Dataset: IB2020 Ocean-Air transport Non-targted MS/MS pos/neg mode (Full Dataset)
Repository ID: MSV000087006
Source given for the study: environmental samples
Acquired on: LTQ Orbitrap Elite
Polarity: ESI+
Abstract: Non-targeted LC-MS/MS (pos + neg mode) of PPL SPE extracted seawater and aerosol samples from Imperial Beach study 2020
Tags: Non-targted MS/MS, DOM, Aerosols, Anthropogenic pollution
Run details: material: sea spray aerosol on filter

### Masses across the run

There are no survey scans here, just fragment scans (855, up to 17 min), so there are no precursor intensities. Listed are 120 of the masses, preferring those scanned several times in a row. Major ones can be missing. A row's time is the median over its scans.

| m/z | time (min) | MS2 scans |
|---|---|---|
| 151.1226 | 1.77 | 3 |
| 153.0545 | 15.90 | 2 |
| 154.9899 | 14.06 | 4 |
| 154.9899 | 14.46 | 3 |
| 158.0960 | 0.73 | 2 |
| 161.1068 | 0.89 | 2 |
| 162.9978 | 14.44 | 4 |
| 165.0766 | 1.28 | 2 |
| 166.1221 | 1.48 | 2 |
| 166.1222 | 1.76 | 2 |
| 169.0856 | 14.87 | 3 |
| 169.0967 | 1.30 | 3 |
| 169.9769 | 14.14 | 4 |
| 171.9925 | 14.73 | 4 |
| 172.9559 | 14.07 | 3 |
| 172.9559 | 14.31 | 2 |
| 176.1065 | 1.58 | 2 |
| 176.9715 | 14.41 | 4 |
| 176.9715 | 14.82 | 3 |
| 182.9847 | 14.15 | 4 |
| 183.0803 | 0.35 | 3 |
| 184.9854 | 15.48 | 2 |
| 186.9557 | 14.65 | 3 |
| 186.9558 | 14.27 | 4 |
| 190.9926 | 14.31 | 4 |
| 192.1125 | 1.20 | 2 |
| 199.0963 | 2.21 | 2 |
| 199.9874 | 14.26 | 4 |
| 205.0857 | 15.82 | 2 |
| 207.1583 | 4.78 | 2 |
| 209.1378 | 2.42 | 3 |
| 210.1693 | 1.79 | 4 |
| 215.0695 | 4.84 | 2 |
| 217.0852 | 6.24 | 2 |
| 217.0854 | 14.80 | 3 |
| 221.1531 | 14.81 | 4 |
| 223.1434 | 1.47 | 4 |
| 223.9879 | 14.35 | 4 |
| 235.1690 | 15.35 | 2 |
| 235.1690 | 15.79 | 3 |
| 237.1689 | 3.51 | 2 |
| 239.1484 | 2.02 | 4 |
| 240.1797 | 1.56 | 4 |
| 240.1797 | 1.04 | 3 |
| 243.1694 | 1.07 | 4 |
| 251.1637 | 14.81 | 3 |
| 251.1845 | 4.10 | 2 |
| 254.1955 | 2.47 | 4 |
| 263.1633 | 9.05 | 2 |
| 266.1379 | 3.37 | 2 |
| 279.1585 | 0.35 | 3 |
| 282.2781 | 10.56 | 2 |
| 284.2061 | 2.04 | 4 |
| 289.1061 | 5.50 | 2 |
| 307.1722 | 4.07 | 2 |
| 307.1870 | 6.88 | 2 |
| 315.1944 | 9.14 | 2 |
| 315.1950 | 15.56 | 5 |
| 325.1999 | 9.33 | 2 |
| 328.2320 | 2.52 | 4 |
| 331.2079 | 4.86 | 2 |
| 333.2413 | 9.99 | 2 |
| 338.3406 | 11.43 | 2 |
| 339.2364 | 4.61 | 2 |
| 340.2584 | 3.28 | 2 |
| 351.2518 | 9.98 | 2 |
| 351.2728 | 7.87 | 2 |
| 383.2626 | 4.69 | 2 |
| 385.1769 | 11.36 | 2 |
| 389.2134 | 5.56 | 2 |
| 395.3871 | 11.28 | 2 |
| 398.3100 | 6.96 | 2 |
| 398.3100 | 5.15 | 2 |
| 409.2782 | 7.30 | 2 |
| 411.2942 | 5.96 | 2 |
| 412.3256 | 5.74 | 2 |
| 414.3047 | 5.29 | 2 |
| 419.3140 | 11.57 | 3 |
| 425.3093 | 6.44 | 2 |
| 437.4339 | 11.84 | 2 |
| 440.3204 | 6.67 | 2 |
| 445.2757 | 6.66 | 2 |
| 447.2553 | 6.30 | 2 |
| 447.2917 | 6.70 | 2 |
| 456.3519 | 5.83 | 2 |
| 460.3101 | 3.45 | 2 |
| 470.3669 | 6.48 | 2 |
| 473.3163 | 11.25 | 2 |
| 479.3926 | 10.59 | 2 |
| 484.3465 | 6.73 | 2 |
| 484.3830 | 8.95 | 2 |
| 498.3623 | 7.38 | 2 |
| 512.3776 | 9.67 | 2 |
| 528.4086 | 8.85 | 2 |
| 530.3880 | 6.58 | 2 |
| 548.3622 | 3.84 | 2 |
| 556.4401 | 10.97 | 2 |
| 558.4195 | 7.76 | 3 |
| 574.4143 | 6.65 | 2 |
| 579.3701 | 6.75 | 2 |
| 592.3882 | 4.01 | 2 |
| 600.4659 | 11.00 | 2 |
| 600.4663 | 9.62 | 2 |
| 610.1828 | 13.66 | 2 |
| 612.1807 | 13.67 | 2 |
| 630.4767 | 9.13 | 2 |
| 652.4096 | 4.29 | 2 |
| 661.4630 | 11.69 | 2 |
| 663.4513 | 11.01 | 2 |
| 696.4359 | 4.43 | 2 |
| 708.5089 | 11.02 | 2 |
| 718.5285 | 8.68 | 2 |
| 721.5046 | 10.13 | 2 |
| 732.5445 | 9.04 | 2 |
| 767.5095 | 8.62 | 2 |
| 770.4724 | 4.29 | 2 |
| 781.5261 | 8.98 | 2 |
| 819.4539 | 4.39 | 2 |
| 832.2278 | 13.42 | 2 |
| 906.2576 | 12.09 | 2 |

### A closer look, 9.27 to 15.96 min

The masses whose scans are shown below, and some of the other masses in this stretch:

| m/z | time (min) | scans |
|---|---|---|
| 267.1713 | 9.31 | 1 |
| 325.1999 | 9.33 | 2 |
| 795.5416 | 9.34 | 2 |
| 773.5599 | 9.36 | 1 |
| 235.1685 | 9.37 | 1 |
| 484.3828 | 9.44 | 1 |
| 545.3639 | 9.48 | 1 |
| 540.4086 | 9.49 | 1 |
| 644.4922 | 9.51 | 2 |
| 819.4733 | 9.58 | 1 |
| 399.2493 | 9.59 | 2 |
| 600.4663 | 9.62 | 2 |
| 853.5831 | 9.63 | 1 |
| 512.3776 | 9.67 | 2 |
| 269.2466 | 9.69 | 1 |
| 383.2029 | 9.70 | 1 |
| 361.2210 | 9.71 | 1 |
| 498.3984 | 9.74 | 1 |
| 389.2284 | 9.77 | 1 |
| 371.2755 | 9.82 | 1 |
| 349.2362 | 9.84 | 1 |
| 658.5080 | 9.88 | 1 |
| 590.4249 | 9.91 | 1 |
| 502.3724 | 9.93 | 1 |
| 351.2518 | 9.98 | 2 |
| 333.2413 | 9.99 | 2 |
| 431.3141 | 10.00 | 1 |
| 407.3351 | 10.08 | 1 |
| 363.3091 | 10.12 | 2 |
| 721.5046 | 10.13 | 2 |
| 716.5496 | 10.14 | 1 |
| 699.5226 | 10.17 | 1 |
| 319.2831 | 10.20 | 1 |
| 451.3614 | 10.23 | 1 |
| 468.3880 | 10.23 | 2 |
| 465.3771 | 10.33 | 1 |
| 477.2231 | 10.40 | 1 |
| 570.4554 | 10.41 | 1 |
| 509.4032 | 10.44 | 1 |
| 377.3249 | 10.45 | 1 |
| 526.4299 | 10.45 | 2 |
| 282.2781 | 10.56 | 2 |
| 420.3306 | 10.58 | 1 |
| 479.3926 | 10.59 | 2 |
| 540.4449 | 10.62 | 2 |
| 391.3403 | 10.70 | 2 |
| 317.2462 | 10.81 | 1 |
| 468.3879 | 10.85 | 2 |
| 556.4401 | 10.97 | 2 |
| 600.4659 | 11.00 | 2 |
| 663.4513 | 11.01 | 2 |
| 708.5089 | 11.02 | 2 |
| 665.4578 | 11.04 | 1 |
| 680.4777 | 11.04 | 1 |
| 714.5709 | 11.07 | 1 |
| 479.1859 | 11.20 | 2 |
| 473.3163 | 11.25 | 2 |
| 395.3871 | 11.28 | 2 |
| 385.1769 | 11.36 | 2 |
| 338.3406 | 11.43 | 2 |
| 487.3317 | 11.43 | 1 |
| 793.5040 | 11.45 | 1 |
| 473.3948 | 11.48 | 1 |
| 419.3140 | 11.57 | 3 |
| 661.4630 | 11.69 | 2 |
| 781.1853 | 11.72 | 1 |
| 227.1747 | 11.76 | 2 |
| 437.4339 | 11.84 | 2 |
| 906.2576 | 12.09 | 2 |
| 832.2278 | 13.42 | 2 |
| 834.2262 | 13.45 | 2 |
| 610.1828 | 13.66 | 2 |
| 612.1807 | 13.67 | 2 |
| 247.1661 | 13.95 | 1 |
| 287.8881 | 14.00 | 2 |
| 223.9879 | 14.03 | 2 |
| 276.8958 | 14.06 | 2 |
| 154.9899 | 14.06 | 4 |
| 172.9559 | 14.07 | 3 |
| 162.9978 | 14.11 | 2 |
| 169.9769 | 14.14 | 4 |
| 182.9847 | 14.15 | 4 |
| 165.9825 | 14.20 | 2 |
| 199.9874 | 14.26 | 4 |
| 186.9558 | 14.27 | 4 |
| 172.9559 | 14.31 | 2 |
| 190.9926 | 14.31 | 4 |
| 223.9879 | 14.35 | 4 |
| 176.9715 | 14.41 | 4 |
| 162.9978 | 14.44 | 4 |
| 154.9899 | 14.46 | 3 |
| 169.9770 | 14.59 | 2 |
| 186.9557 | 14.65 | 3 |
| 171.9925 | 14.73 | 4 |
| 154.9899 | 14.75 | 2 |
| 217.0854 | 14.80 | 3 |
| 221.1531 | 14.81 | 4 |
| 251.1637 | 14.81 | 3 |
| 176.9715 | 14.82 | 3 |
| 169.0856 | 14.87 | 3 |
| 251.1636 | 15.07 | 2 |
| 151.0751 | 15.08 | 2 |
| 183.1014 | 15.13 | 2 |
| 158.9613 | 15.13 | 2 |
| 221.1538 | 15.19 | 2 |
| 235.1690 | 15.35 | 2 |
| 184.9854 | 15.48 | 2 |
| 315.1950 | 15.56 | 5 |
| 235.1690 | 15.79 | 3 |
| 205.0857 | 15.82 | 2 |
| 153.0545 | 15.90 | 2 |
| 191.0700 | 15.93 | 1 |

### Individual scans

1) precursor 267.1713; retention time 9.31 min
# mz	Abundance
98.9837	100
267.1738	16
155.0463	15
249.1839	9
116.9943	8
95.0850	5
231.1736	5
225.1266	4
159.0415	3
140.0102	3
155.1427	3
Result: [M+H]+ of C12H27O4P, probably Tributyl phosphate, CCCCOP(=O)(OCCCC)OCCCC. Class: Organic phosphoric acids and derivatives.
Peak assignments: 95.0850: C7H11+ | 98.9837: H4O4P+ | 155.0463: C4H12O4P+ | 267.1738: C12H28O4P+ (precursor)
Chance of each structure for C12H27O4P [M+H]+: Tributyl phosphate, CCCCOP(=O)(OCCCC)OCCCC, p=0.82 | none of these, p=0.18

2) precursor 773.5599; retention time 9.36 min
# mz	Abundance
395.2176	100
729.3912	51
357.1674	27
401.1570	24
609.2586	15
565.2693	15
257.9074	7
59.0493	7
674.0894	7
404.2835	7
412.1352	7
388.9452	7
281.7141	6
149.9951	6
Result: Ion formula C39H81O14+; adduct and structure open. A better scan would help confirm this.

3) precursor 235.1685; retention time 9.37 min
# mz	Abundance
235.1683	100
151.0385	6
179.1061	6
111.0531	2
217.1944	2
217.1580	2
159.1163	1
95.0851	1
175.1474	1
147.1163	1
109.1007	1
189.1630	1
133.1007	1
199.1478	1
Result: Ion C15H23O2+, likely [M+H]+ of C15H22O2; structure open.

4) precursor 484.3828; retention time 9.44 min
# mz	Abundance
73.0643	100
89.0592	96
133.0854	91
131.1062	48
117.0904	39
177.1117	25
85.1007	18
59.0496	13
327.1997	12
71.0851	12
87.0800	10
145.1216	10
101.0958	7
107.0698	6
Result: Ion C24H54NO8+, likely [M+NH4]+ of C24H50O8; structure open. Class: Organooxygen compounds.
Peak assignments: 59.0496: C3H7O+ | 71.0851: C5H11+ | 73.0643: C4H9O+ | 85.1007: C6H13+ | 87.0800: C5H11O+ | 89.0592: C4H9O2+ | 101.0958: C6H13O+ | 107.0698: C4H11O3+ | 117.0904: C6H13O2+ | 131.1062: C7H15O2+ | 133.0854: C6H13O3+ | 145.1216: C8H17O2+ | 177.1117: C8H17O4+ | 327.1997: C14H31O8+
Chance of each structure for C24H50O8 [M+NH4]+: CCCCCCCCCCOCCOCCOCCOCCOCCOCCOCCO, p=0.38 | CC(C)CCCCCCCOCCOCCOCCOCCOCCOCCOCCO, p=0.05 | CCCCCCCCCCC(O)COCCOCCOCCOCCOCCOCCO, p=0.03 | none of these, p=0.54

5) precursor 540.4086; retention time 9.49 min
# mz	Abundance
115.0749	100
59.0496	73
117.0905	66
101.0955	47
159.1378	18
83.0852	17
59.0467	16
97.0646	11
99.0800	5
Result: Best ion formula, uncertain: C27H58NO9+. The call may need more than this one scan.
Peak assignments: 59.0496: C3H7O+ | 83.0852: C6H11+ | 97.0646: C6H9O+ | 99.0800: C6H11O+ | 101.0955: C6H13O+ | 115.0749: C6H11O2+ | 117.0905: C6H13O2+ | 159.1378: C9H19O2+

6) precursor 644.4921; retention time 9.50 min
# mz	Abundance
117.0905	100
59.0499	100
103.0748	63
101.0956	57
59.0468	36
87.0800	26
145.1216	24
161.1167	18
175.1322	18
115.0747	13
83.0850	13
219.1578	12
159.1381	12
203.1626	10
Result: Ion C32H70NO11+, likely [M+NH4]+ of C32H66O11; structure open. Class: Organooxygen compounds. A better scan would help confirm this.
Peak assignments: 59.0499: C3H7O+ | 83.0850: C6H11+ | 87.0800: C5H11O+ | 101.0956: C6H13O+ | 103.0748: C5H11O2+ | 115.0747: C6H11O2+ | 117.0905: C6H13O2+ | 145.1216: C8H17O2+ | 159.1381: C9H19O2+ | 161.1167: C8H17O3+ | 175.1322: C9H19O3+ | 203.1626: C11H23O3+ | 219.1578: C11H23O4+
Chance of each structure for C32H66O11 [M+NH4]+: CCCCCCCCCCCCOCCOCCOCCOCCOCCOCCOCCOCCOCCOCCO, p=0.43 | none of these, p=0.57

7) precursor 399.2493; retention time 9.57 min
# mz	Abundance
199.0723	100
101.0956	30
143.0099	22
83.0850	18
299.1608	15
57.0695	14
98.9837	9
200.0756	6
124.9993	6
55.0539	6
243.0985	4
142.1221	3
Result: Tri(butoxyethyl)phosphate, C18H39O7P, [M+H]+, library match (level 2). SMILES CCCCOCCOP(=O)(OCCOCCCC)OCCOCCCC Regioisomers cannot be ruled out by MS2. (Organic phosphoric acids and derivatives).
Peak assignments: 57.0695: C4H9+ | 83.0850: C6H11+ | 98.9837: H4O4P+ | 101.0956: C6H13O+ | 124.9993: C2H6O4P+ | 143.0099: C2H8O5P+ | 199.0723: C6H16O5P+ | 243.0985: C8H20O6P+ | 299.1608: C12H28O6P+

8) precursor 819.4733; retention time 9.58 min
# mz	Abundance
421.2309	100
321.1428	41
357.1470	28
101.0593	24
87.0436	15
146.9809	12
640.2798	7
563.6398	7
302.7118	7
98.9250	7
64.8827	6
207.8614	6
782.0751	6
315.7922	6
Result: Elutes with scan 7, and together they fit one molecule, C18H39O7P, as [M+H]+ there and [2M+Na]+ here. So this ion is probably C36H78NaO14P2+.
Peak assignments: 87.0436: C4H7O2+ | 101.0593: C5H9O2+ | 321.1428: C12H27NaO6P+ | 421.2309: C18H39NaO7P+

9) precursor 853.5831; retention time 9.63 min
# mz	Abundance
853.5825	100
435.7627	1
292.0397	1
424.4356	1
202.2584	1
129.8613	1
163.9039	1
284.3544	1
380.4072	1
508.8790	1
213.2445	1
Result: Best ion formula, uncertain: C42H86NaO15+. This ion alone may not settle the call.

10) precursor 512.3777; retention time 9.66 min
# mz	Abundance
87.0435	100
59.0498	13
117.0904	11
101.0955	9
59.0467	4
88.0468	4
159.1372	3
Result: Best ion formula, uncertain: C25H54NO9+. This ion alone may not settle the call.
Peak assignments: 59.0498: C3H7O+ | 87.0435: C4H7O2+ | 101.0955: C6H13O+ | 117.0904: C6H13O2+

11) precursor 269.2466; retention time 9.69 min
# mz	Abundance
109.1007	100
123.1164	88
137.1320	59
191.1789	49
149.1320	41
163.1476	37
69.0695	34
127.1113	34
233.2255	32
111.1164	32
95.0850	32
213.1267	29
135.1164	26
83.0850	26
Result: Ion C17H33O2+, likely [M+H]+ of C17H32O2; structure open.
Peak assignments: 69.0695: C5H9+ | 83.0850: C6H11+ | 95.0850: C7H11+ | 109.1007: C8H13+ | 111.1164: C8H15+ | 123.1164: C9H15+ | 127.1113: C8H15O+ | 135.1164: C10H15+ | 137.1320: C10H17+ | 191.1789: C14H23+ | 233.2255: C17H29+
Chance of each structure for C17H32O2 [M+H]+: CC(O)CC1C(C)(O)CCC2C(C)(C)CCCC21C, p=0.12 | CC1CC(C)(C)C2CCC(C)(O)C(CCO)C2(C)C1, p=0.03 | none of these, p=0.85

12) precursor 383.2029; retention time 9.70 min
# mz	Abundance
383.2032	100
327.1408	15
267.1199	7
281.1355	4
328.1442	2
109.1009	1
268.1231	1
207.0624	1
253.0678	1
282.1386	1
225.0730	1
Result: [M+Na]+ of C18H32O7, probably Tributyl citrate, CCCCOC(=O)CC(O)(CC(=O)OCCCC)C(=O)OCCCC. Class: Carboxylic acids and derivatives.
Peak assignments: 109.1009: C8H13+ | 207.0624: C9H12NaO4+ | 267.1199: C12H20NaO5+ | 281.1355: C13H22NaO5+ | 327.1408: C14H24NaO7+ | 383.2032: C18H32NaO7+ (precursor)
Chance of each structure for C18H32O7 [M+Na]+: Tributyl citrate, CCCCOC(=O)CC(O)(CC(=O)OCCCC)C(=O)OCCCC, p=0.86 | tris(2-methylpropyl) 2-hydroxypropane-1,2,3-tricarboxylate, CC(C)COC(=O)CC(O)(CC(=O)OCC(C)C)C(=O)OCC(C)C, p=0.06 | none of these, p=0.08

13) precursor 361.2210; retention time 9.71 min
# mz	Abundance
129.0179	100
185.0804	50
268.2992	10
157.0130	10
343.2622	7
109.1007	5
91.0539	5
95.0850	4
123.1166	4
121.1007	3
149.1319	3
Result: Appears at about the same time as scan 12, and together they fit one molecule, C18H32O7, as [M+Na]+ there and [M+H]+ here. Tributyl citrate, CCCCOC(=O)CC(O)(CC(=O)OCCCC)C(=O)OCCCC or a close isomer (C18H32O7, [M+H]+). Class: Carboxylic acids and derivatives.
Peak assignments: 91.0539: C7H7+ | 95.0850: C7H11+ | 109.1007: C8H13+ | 129.0179: C5H5O4+ | 157.0130: C6H5O5+ | 185.0804: C9H13O4+
Chance of each structure for C18H32O7 [M+H]+: Tributyl citrate, CCCCOC(=O)CC(O)(CC(=O)OCCCC)C(=O)OCCCC, p=0.28 | tris(2-methylpropyl) 2-hydroxypropane-1,2,3-tricarboxylate, CC(C)COC(=O)CC(O)(CC(=O)OCC(C)C)C(=O)OCC(C)C, p=0.04 | none of these, p=0.68

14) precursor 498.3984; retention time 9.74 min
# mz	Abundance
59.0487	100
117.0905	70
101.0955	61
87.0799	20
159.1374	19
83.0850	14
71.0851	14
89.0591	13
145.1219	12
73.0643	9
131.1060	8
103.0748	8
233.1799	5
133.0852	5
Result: Best ion formula, uncertain: C25H56NO8+. A better scan would help confirm this.
Peak assignments: 59.0487: C3H7O+ | 71.0851: C5H11+ | 73.0643: C4H9O+ | 83.0850: C6H11+ | 87.0799: C5H11O+ | 89.0591: C4H9O2+ | 101.0955: C6H13O+ | 103.0748: C5H11O2+ | 117.0905: C6H13O2+ | 131.1060: C7H15O2+ | 133.0852: C6H13O3+ | 145.1219: C8H17O2+ | 159.1374: C9H19O2+
Chance of each structure for C25H52O8 [M+NH4]+: CCCCCCCCCCCOCCOCCOCCOCCOCCOCCOCCO, p=0.24 | CCCCCCCCCCCCOCC(O)COCCOCCOCCOCCOCCO, p=0.05 | none of these, p=0.71

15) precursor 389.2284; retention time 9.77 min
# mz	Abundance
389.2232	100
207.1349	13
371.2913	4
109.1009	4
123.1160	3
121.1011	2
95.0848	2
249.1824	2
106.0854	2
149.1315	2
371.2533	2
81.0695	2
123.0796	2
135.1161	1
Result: Small ions: 149.1315 C11H17+, 135.1161 C10H15+, 123.1160 C9H15+, 123.0796 C8H11O+, 121.1011 C9H13+, 109.1009 C8H13+, 106.0854 C4H12NO2+, 95.0848 C7H11+, 81.0695 C6H9+.

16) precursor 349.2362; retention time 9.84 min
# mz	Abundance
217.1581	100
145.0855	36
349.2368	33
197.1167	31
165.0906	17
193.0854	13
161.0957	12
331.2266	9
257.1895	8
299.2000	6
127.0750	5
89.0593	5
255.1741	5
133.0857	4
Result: [M+H]+ of C21H32O4; best candidate, uncertain: COC(=O)CC1(C)CCC2(O1)C(C)=CC(=O)C1C(C)(C)CCCC12C. Class: Prenol lipids.
Peak assignments: 127.0750: C7H11O2+ | 145.0855: C7H13O3+ | 161.0957: C11H13O+ | 165.0906: C10H13O2+ | 193.0854: C11H13O3+ | 197.1167: C11H17O3+ | 217.1581: C15H21O+ | 255.1741: C18H23O+ | 257.1895: C18H25O+ | 299.2000: C20H27O2+ | 349.2368: C21H33O4+ (precursor)
Chance of each structure for C21H32O4 [M+H]+: COC(=O)CC1(C)CCC2(O1)C(C)=CC(=O)C1C(C)(C)CCCC12C, p=0.59 | none of these, p=0.41

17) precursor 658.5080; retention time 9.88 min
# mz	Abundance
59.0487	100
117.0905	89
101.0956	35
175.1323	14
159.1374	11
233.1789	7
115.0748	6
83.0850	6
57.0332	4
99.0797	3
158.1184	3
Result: Ion C33H72NO11+, likely [M+NH4]+ of C33H68O11; structure open. Class: Organooxygen compounds. A better scan would help confirm this.
Peak assignments: 57.0332: C3H5O+ | 59.0487: C3H7O+ | 83.0850: C6H11+ | 101.0956: C6H13O+ | 115.0748: C6H11O2+ | 117.0905: C6H13O2+ | 159.1374: C9H19O2+ | 175.1323: C9H19O3+
Chance of each structure for C33H68O11 [M+NH4]+: CCCOC(C)COC(C)COC(C)COC(C)COC(C)COC(C)COC(C)COC(C)COC(C)COC(C)CO, p=0.22 | CC(O)COC(C)COC(C)COC(C)COC(C)COC(C)COC(C)COC(C)COC(C)COC(C)COC(C)C (in silico), p=0.10 | none of these, p=0.68

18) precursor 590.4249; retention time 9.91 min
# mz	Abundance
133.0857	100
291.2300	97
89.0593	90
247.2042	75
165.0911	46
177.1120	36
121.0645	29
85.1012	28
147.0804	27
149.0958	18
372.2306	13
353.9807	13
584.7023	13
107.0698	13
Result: [M+NH4]+ of C31H56O9; a weak lead is CCCCCCCCCc1ccc(OCCOCCOCCOCCOCCOCCOCCOCCO)cc1 or something close to it. Class: Phenol ethers.
Peak assignments: 85.1012: C6H13+ | 107.0698: C4H11O3+ | 121.0645: C8H9O+ | 147.0804: C10H11O+ | 149.0958: C10H13O+ | 165.0911: C10H13O2+ | 247.2042: C17H27O+ | 291.2300: C19H31O2+
Chance of each structure for C31H56O9 [M+NH4]+: CCCCCCCCCc1ccc(OCCOCCOCCOCCOCCOCCOCCOCCO)cc1, p=0.30 | CCCCCCC(C)(C)c1ccc(OCCOCCOCCOCCOCCOCCOCCOCCO)cc1, p=0.20 | none of these, p=0.50

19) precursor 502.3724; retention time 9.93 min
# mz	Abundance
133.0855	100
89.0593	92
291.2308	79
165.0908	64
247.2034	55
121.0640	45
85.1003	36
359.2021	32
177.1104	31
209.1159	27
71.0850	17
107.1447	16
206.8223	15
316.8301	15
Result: [M+NH4]+ of C27H48O7; a weak lead is CCCCCCCCCc1ccc(OCCOCCOCCOCCOCCOCCO)cc1 or something close to it. Class: Phenol ethers.
Peak assignments: 71.0850: C5H11+ | 85.1003: C6H13+ | 121.0640: C8H9O+ | 165.0908: C10H13O2+ | 209.1159: C12H17O3+
Chance of each structure for C27H48O7 [M+NH4]+: CCCCCCCCCc1ccc(OCCOCCOCCOCCOCCOCCO)cc1, p=0.41 | CCCCCCC(C)(C)c1ccc(OCCOCCOCCOCCOCCOCCO)cc1, p=0.15 | CCCCCCCCCc1ccccc1OCCOCCOCCOCCOCCOCCO, p=0.05 | none of these, p=0.39

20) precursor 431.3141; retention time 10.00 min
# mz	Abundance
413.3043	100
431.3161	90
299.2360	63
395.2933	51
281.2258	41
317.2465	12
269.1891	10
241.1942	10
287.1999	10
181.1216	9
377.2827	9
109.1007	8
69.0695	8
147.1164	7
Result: Likely Hecogenin, CC1CCC2(OC1)OC1CC3C4CCC5CC(O)CCC5(C)C4CC(=O)C3(C)C1C2C or a close isomer (C27H42O4, [M+H]+).
Peak assignments: 69.0695: C5H9+ | 109.1007: C8H13+ | 147.1164: C11H15+ | 181.1216: C11H17O2+ | 241.1942: C18H25+ | 269.1891: C19H25O+ | 281.2258: C21H29+ | 287.1999: C19H27O2+ | 299.2360: C21H31O+ | 317.2465: C21H33O2+ | 377.2827: C27H37O+ | 395.2933: C27H39O2+ | 413.3043: C27H41O3+ | 431.3161: C27H43O4+ (precursor)
Chance of each structure for C27H42O4 [M+H]+: Hecogenin, CC1CCC2(OC1)OC1CC3C4CCC5CC(O)CCC5(C)C4CC(=O)C3(C)C1C2C, p=0.14 | CC1CCC2(OC1)OC1CC3C4CCC5CCCCC5(C)C4C(O)C(=O)C3(C)C1C2C, p=0.12 | CC1CCC2(OC1)OC1C(O)C3C4CCC5CCCCC5(C)C4CC(=O)C3(C)C1C2C, p=0.06 | CC1CCC2(OC1)OC1CC3C4CCC5CCCC(O)C5(C)C4CC(=O)C3(C)C1C2C, p=0.04 | CC1CCC2(OC1)OC1CC3C4CCC5CCCCC5(C)C4CC(=O)C3(C)C1(O)C2C (in silico), p=0.03 | none of these, p=0.61

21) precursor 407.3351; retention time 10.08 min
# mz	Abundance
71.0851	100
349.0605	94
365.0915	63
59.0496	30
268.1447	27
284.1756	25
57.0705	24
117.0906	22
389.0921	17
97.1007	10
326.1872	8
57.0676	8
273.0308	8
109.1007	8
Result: Best ion formula, uncertain: C22H47O6+.

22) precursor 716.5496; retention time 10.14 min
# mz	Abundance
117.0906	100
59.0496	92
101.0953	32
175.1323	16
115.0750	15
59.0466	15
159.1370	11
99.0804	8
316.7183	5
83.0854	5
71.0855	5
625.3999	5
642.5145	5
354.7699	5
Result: Small ions: 159.1370 C9H19O2+, 117.0906 C6H13O2+, 115.0750 C6H11O2+, 101.0953 C6H13O+, 99.0804 C6H11O+, 83.0854 C6H11+, 71.0855 C5H11+.

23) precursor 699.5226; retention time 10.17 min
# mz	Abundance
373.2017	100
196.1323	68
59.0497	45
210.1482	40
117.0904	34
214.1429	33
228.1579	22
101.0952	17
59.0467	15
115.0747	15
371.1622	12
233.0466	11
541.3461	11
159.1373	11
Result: Small ions: 159.1373 C9H19O2+, 117.0904 C6H13O2+, 115.0747 C6H11O2+, 101.0952 C6H13O+.

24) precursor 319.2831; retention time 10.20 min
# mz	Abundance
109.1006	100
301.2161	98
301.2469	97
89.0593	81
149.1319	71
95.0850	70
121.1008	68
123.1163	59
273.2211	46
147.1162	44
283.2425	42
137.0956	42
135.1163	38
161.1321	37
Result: [M+H]+ of C18H38O4; a weak lead is Triethylene Glycol Monododecyl Ether, CCCCCCCCCCCCOCCOCCOCCO or something close to it.
Peak assignments: 95.0850: C7H11+ | 109.1006: C8H13+ | 121.1008: C9H13+ | 123.1163: C9H15+ | 135.1163: C10H15+ | 137.0956: C9H13O+ | 147.1162: C11H15+ | 149.1319: C11H17+ | 161.1321: C12H17+

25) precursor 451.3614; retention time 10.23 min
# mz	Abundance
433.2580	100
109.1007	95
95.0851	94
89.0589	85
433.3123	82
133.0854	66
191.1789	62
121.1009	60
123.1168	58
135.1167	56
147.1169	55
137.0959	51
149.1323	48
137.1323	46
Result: Ion formula C24H51O7+; adduct and structure open. Class: Organooxygen compounds. A better scan would help confirm this.
Peak assignments: 95.0851: C7H11+ | 109.1007: C8H13+ | 121.1009: C9H13+ | 123.1168: C9H15+ | 135.1167: C10H15+ | 137.0959: C9H13O+ | 137.1323: C10H17+ | 147.1169: C11H15+ | 149.1323: C11H17+ | 191.1789: C14H23+

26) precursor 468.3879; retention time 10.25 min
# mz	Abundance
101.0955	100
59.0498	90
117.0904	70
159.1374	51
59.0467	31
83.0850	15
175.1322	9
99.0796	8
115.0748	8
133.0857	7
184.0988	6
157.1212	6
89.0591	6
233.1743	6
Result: Ion C24H54NO7+, likely [M+NH4]+ of C24H50O7; structure open. Class: Organooxygen compounds.
Peak assignments: 59.0498: C3H7O+ | 83.0850: C6H11+ | 99.0796: C6H11O+ | 101.0955: C6H13O+ | 115.0748: C6H11O2+ | 117.0904: C6H13O2+ | 157.1212: C9H17O2+ | 159.1374: C9H19O2+ | 175.1322: C9H19O3+ | 233.1743: C12H25O4+

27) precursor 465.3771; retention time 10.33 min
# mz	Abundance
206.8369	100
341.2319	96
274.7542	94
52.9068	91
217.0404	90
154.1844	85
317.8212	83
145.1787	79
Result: Best ion formula, uncertain: C25H53O7+. A better scan would help confirm this.

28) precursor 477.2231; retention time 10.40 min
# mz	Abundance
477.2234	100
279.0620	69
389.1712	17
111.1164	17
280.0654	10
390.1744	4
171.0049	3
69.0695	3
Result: [M+Na]+ of C27H34O6; a weak lead is CC(C)C(=O)OCC(C)(C)C(OC(=O)c1ccccc1C(=O)OCc1ccccc1)C(C)C or something close to it. Class: Benzene and substituted derivatives.
Peak assignments: 111.1164: C8H15+ | 279.0620: C15H12NaO4+ | 389.1712: C23H26NaO4+ | 477.2234: C27H34NaO6+ (precursor)

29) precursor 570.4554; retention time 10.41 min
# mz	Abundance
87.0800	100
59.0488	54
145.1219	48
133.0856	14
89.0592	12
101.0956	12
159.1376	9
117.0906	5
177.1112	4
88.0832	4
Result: [M+NH4]+ of C29H60O9; a weak lead is CCCCCCCCCCCCCOCCOCCOCCOCCOCCOCCOCCOCCO or something close to it. Class: Organooxygen compounds. A better scan would help confirm this.
Peak assignments: 59.0488: C3H7O+ | 87.0800: C5H11O+ | 89.0592: C4H9O2+ | 101.0956: C6H13O+ | 117.0906: C6H13O2+ | 133.0856: C6H13O3+ | 145.1219: C8H17O2+ | 159.1376: C9H19O2+
Chance of each structure for C29H60O9 [M+NH4]+: CCCCCCCCCCCCCOCCOCCOCCOCCOCCOCCOCCOCCO, p=0.37 | CC(C)CCCCCCCCCCOCCOCCOCCOCCOCCOCCOCCOCCO, p=0.09 | none of these, p=0.54

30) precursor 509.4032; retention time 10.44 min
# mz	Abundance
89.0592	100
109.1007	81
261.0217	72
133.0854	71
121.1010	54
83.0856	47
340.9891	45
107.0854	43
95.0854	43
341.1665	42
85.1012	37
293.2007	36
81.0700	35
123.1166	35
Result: Ion C27H57O8+, likely [M+H]+ of C27H56O8; structure open. Class: Organooxygen compounds. A better scan would help confirm this.
Peak assignments: 81.0700: C6H9+ | 83.0856: C6H11+ | 85.1012: C6H13+ | 95.0854: C7H11+ | 107.0854: C8H11+ | 109.1007: C8H13+ | 121.1010: C9H13+ | 123.1166: C9H15+

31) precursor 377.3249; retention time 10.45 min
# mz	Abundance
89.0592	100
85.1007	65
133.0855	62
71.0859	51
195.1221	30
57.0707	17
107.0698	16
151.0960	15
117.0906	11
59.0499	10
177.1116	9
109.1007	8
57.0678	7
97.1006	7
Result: [M+H]+ of C21H44O5; a weak lead is 2-[2-[2-(2-tridecoxyethoxy)ethoxy]ethoxy]ethanol, CCCCCCCCCCCCCOCCOCCOCCOCCO or something close to it. Class: Organooxygen compounds.
Peak assignments: 59.0499: C3H7O+ | 71.0859: C5H11+ | 85.1007: C6H13+ | 97.1006: C7H13+ | 107.0698: C4H11O3+ | 109.1007: C8H13+ | 117.0906: C6H13O2+ | 151.0960: C6H15O4+ | 195.1221: C8H19O5+

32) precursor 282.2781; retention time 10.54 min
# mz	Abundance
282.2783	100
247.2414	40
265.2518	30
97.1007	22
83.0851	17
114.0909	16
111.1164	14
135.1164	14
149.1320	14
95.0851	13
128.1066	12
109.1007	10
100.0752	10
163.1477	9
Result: A weak lead: FA 18:1 amide, C18H35NO, [M+H]+.
Peak assignments: 83.0851: C6H11+ | 95.0851: C7H11+ | 97.1007: C7H13+ | 100.0752: C5H10NO+ | 109.1007: C8H13+ | 111.1164: C8H15+ | 114.0909: C6H12NO+ | 128.1066: C7H14NO+ | 135.1164: C10H15+ | 149.1320: C11H17+ | 247.2414: C18H31+ | 265.2518: C18H33O+ | 282.2783: C18H36NO+ (precursor)

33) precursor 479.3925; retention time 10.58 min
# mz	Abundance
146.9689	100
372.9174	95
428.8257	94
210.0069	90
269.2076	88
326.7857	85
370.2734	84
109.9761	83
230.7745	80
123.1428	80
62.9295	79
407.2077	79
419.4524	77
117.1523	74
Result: Ion formula C26H55O7+; adduct and structure open. A better scan would help confirm this.

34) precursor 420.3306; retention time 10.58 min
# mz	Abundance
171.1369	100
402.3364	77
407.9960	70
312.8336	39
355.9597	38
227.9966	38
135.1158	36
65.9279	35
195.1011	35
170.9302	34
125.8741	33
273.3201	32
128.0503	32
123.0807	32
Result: Ion formula C22H46NO6+; adduct and structure open. A better scan would help confirm this.

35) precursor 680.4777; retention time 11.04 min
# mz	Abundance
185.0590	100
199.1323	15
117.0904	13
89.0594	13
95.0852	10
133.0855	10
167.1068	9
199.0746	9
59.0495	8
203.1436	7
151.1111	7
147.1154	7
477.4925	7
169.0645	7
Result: Ion formula C42H67NO4P+; adduct and structure open. This ion alone may not settle the call.

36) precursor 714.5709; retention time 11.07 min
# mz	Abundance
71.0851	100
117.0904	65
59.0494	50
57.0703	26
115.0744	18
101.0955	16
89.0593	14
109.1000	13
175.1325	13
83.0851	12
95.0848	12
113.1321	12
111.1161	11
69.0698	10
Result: Ion C37H80NO11+, likely [M+NH4]+ of C37H76O11; structure open. Class: Organooxygen compounds.
Peak assignments: 57.0703: C4H9+ | 59.0494: C3H7O+ | 69.0698: C5H9+ | 71.0851: C5H11+ | 83.0851: C6H11+ | 95.0848: C7H11+ | 101.0955: C6H13O+ | 109.1000: C8H13+ | 111.1161: C8H15+ | 113.1321: C8H17+ | 115.0744: C6H11O2+ | 117.0904: C6H13O2+ | 175.1325: C9H19O3+

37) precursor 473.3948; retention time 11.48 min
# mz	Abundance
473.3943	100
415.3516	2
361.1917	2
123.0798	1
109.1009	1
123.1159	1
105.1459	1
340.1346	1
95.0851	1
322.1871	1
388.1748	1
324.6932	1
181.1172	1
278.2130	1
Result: Best ion formula, uncertain: C29H54NaO3+. This ion alone may not settle the call.

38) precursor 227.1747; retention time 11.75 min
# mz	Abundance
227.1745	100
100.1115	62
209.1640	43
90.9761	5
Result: Ion formula C12H23N2O2+; adduct and structure open.
Peak assignments: 100.1115: C6H14N+ | 209.1640: C12H21N2O+ | 227.1745: C12H23N2O2+ (precursor)

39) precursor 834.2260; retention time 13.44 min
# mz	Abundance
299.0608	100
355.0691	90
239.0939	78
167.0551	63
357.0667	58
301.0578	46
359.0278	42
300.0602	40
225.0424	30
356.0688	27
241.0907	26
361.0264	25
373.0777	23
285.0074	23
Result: Reads as siloxane background ion.

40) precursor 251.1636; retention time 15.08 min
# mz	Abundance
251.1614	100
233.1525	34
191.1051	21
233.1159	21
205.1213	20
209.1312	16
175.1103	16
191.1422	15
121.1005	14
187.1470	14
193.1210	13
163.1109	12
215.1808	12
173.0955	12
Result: Mass differences fit H2O to 233.1525, C2H6O to 205.1213, C2H4O2 to 191.1422, CH2O2 + H2O to 187.1470. Small ions: 163.1109 C11H15O+, 121.1005 C9H13+.

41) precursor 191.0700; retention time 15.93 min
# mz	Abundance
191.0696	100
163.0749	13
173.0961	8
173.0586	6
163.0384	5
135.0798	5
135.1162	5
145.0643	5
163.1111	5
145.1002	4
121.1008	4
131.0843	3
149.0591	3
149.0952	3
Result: Best ion formula, uncertain: C11H11O3+.

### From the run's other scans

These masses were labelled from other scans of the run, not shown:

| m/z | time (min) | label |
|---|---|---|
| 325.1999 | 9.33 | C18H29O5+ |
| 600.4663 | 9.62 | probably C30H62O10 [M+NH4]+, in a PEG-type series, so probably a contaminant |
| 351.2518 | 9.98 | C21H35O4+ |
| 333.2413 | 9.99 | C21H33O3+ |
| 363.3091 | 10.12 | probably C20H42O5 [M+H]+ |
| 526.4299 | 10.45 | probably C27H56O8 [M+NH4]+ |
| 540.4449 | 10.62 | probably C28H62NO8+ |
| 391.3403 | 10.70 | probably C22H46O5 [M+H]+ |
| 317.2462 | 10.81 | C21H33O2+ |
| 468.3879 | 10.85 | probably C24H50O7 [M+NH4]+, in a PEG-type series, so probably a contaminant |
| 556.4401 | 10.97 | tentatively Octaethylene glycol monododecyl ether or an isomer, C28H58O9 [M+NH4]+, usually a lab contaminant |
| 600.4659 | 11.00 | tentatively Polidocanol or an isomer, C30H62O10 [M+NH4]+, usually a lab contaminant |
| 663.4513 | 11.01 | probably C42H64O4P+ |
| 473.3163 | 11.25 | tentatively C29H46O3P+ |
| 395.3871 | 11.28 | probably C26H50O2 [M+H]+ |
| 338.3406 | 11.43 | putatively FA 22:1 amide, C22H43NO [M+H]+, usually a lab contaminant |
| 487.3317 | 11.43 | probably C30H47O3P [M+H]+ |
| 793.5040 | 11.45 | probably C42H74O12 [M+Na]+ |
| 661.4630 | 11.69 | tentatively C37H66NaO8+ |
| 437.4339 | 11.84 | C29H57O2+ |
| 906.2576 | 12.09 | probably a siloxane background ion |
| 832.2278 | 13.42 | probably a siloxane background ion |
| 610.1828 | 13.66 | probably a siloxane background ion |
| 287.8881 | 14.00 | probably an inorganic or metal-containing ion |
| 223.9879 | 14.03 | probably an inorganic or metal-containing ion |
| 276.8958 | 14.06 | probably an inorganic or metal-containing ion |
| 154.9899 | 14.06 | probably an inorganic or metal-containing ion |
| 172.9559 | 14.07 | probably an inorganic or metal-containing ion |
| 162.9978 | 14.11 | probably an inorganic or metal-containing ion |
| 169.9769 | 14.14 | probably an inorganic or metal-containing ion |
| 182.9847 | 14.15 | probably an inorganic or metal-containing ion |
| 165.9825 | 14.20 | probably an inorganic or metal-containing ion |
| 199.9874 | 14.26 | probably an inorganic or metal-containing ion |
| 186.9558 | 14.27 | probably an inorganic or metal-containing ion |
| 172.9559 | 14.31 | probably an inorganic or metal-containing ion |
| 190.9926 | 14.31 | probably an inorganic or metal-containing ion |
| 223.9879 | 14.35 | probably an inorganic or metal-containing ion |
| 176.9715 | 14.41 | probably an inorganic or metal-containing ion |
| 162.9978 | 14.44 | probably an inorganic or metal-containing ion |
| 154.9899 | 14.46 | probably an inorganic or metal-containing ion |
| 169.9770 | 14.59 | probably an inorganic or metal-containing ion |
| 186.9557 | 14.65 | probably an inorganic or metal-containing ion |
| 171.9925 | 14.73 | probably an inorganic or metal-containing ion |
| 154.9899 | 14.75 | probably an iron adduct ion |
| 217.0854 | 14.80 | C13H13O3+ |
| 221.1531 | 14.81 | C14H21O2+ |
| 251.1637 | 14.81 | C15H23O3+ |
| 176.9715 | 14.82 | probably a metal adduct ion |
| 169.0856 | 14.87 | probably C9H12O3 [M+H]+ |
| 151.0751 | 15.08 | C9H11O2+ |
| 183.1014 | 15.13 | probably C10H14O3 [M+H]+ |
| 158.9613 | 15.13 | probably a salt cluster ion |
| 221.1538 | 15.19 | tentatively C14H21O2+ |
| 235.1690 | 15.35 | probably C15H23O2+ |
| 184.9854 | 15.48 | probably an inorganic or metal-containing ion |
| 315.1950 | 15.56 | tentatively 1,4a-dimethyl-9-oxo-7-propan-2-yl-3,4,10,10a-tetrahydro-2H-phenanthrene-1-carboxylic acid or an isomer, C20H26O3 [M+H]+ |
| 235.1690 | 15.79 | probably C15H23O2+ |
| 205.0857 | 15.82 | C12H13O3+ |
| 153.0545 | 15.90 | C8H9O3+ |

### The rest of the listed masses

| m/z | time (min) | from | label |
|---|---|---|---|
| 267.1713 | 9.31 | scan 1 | likely Tributyl phosphate, C12H27O4P [M+H]+, usually a lab contaminant |
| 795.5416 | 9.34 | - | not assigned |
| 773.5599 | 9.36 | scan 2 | probably C39H81O14+ |
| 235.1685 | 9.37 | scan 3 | probably C15H22O2 [M+H]+ |
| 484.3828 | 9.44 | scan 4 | probably C24H50O8 [M+NH4]+ |
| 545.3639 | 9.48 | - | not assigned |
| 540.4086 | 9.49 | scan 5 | tentatively C27H58NO9+ |
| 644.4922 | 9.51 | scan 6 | probably C32H66O11 [M+NH4]+, in a PEG-type series, so probably a contaminant |
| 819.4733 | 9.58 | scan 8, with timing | probably [2M+Na]+ of the molecule that gives 399.2493 (putatively Tri(butoxyethyl)phosphate), usually a lab contaminant |
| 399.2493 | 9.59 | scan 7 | putatively Tri(butoxyethyl)phosphate, C18H39O7P [M+H]+, usually a lab contaminant |
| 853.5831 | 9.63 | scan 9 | tentatively C42H86NaO15+ |
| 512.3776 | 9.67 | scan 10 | tentatively C25H54NO9+ |
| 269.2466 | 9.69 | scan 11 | probably C17H32O2 [M+H]+ |
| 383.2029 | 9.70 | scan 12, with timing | probably [M+Na]+ of the molecule that gives 361.2210 (Tributyl citrate or an isomer), usually a lab contaminant |
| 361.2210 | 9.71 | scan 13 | Tributyl citrate or an isomer, C18H32O7 [M+H]+, usually a lab contaminant |
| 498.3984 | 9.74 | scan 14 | tentatively C25H56NO8+, in a PEG-type series, so probably a contaminant |
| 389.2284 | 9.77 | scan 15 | not assigned |
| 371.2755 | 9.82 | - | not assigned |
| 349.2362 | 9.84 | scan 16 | tentatively COC(=O)CC1(C)CCC2(O1)C(C)=CC(=O)C1C(C)(C)CCCC12C, C21H32O4 [M+H]+ |
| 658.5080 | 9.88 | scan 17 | probably C33H68O11 [M+NH4]+ |
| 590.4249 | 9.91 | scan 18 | tentatively CCCCCCCCCc1ccc(OCCOCCOCCOCCOCCOCCOCCOCCO)cc1 or an isomer, C31H56O9 [M+NH4]+, usually a lab contaminant |
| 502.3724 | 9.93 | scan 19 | tentatively CCCCCCCCCc1ccc(OCCOCCOCCOCCOCCOCCO)cc1 or an isomer, C27H48O7 [M+NH4]+, usually a lab contaminant |
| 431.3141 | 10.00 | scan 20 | likely Hecogenin or an isomer, C27H42O4 [M+H]+ |
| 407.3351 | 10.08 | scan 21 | tentatively C22H47O6+ |
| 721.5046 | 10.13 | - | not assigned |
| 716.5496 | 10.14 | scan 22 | not assigned |
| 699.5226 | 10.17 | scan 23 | not assigned |
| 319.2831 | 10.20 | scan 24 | tentatively Triethylene Glycol Monododecyl Ether or an isomer, C18H38O4 [M+H]+, usually a lab contaminant |
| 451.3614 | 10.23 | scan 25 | probably C24H51O7+ |
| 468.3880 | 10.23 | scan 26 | probably C24H50O7 [M+NH4]+, in a PEG-type series, so probably a contaminant |
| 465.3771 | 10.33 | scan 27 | tentatively C25H53O7+ |
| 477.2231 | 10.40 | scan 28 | tentatively CC(C)C(=O)OCC(C)(C)C(OC(=O)c1ccccc1C(=O)OCc1ccccc1)C(C)C or an isomer, C27H34O6 [M+Na]+, usually a lab contaminant |
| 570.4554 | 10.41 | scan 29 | tentatively CCCCCCCCCCCCCOCCOCCOCCOCCOCCOCCOCCOCCO or an isomer, C29H60O9 [M+NH4]+, usually a lab contaminant |
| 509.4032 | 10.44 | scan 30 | probably C27H56O8 [M+H]+ |
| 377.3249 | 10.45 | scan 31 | tentatively 2-[2-[2-(2-tridecoxyethoxy)ethoxy]ethoxy]ethanol or an isomer, C21H44O5 [M+H]+, usually a lab contaminant |
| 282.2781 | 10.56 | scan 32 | tentatively FA 18:1 amide, C18H35NO [M+H]+, usually a lab contaminant |
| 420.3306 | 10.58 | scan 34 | probably C22H46NO6+ |
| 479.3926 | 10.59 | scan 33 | probably C26H55O7+ |
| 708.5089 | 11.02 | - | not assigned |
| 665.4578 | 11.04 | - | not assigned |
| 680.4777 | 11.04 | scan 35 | probably C42H67NO4P+ |
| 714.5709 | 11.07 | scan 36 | probably C37H76O11 [M+NH4]+ |
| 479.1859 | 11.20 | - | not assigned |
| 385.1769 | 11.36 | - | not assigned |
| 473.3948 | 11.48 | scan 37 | tentatively C29H54NaO3+ |
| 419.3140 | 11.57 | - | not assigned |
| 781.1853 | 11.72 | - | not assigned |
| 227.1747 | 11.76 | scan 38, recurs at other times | C12H23N2O2+ (perhaps background, or a peak's tail) |
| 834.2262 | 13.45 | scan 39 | probably a siloxane background ion |
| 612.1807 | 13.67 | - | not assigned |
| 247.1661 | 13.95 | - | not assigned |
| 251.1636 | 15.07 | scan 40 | not assigned |
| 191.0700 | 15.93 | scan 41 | tentatively C11H11O3+ |

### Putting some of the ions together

- At 9.59 min, 2 masses probably come from one molecule, putatively Tri(butoxyethyl)phosphate (C18H39O7P), usually a lab contaminant: 399.2493 [M+H]+ and 819.4733 [2M+Na]+.
- At 9.71 min, 2 masses probably come from one molecule, Tributyl citrate or an isomer (C18H32O7), usually a lab contaminant: 361.2210 [M+H]+ and 383.2029 [M+Na]+.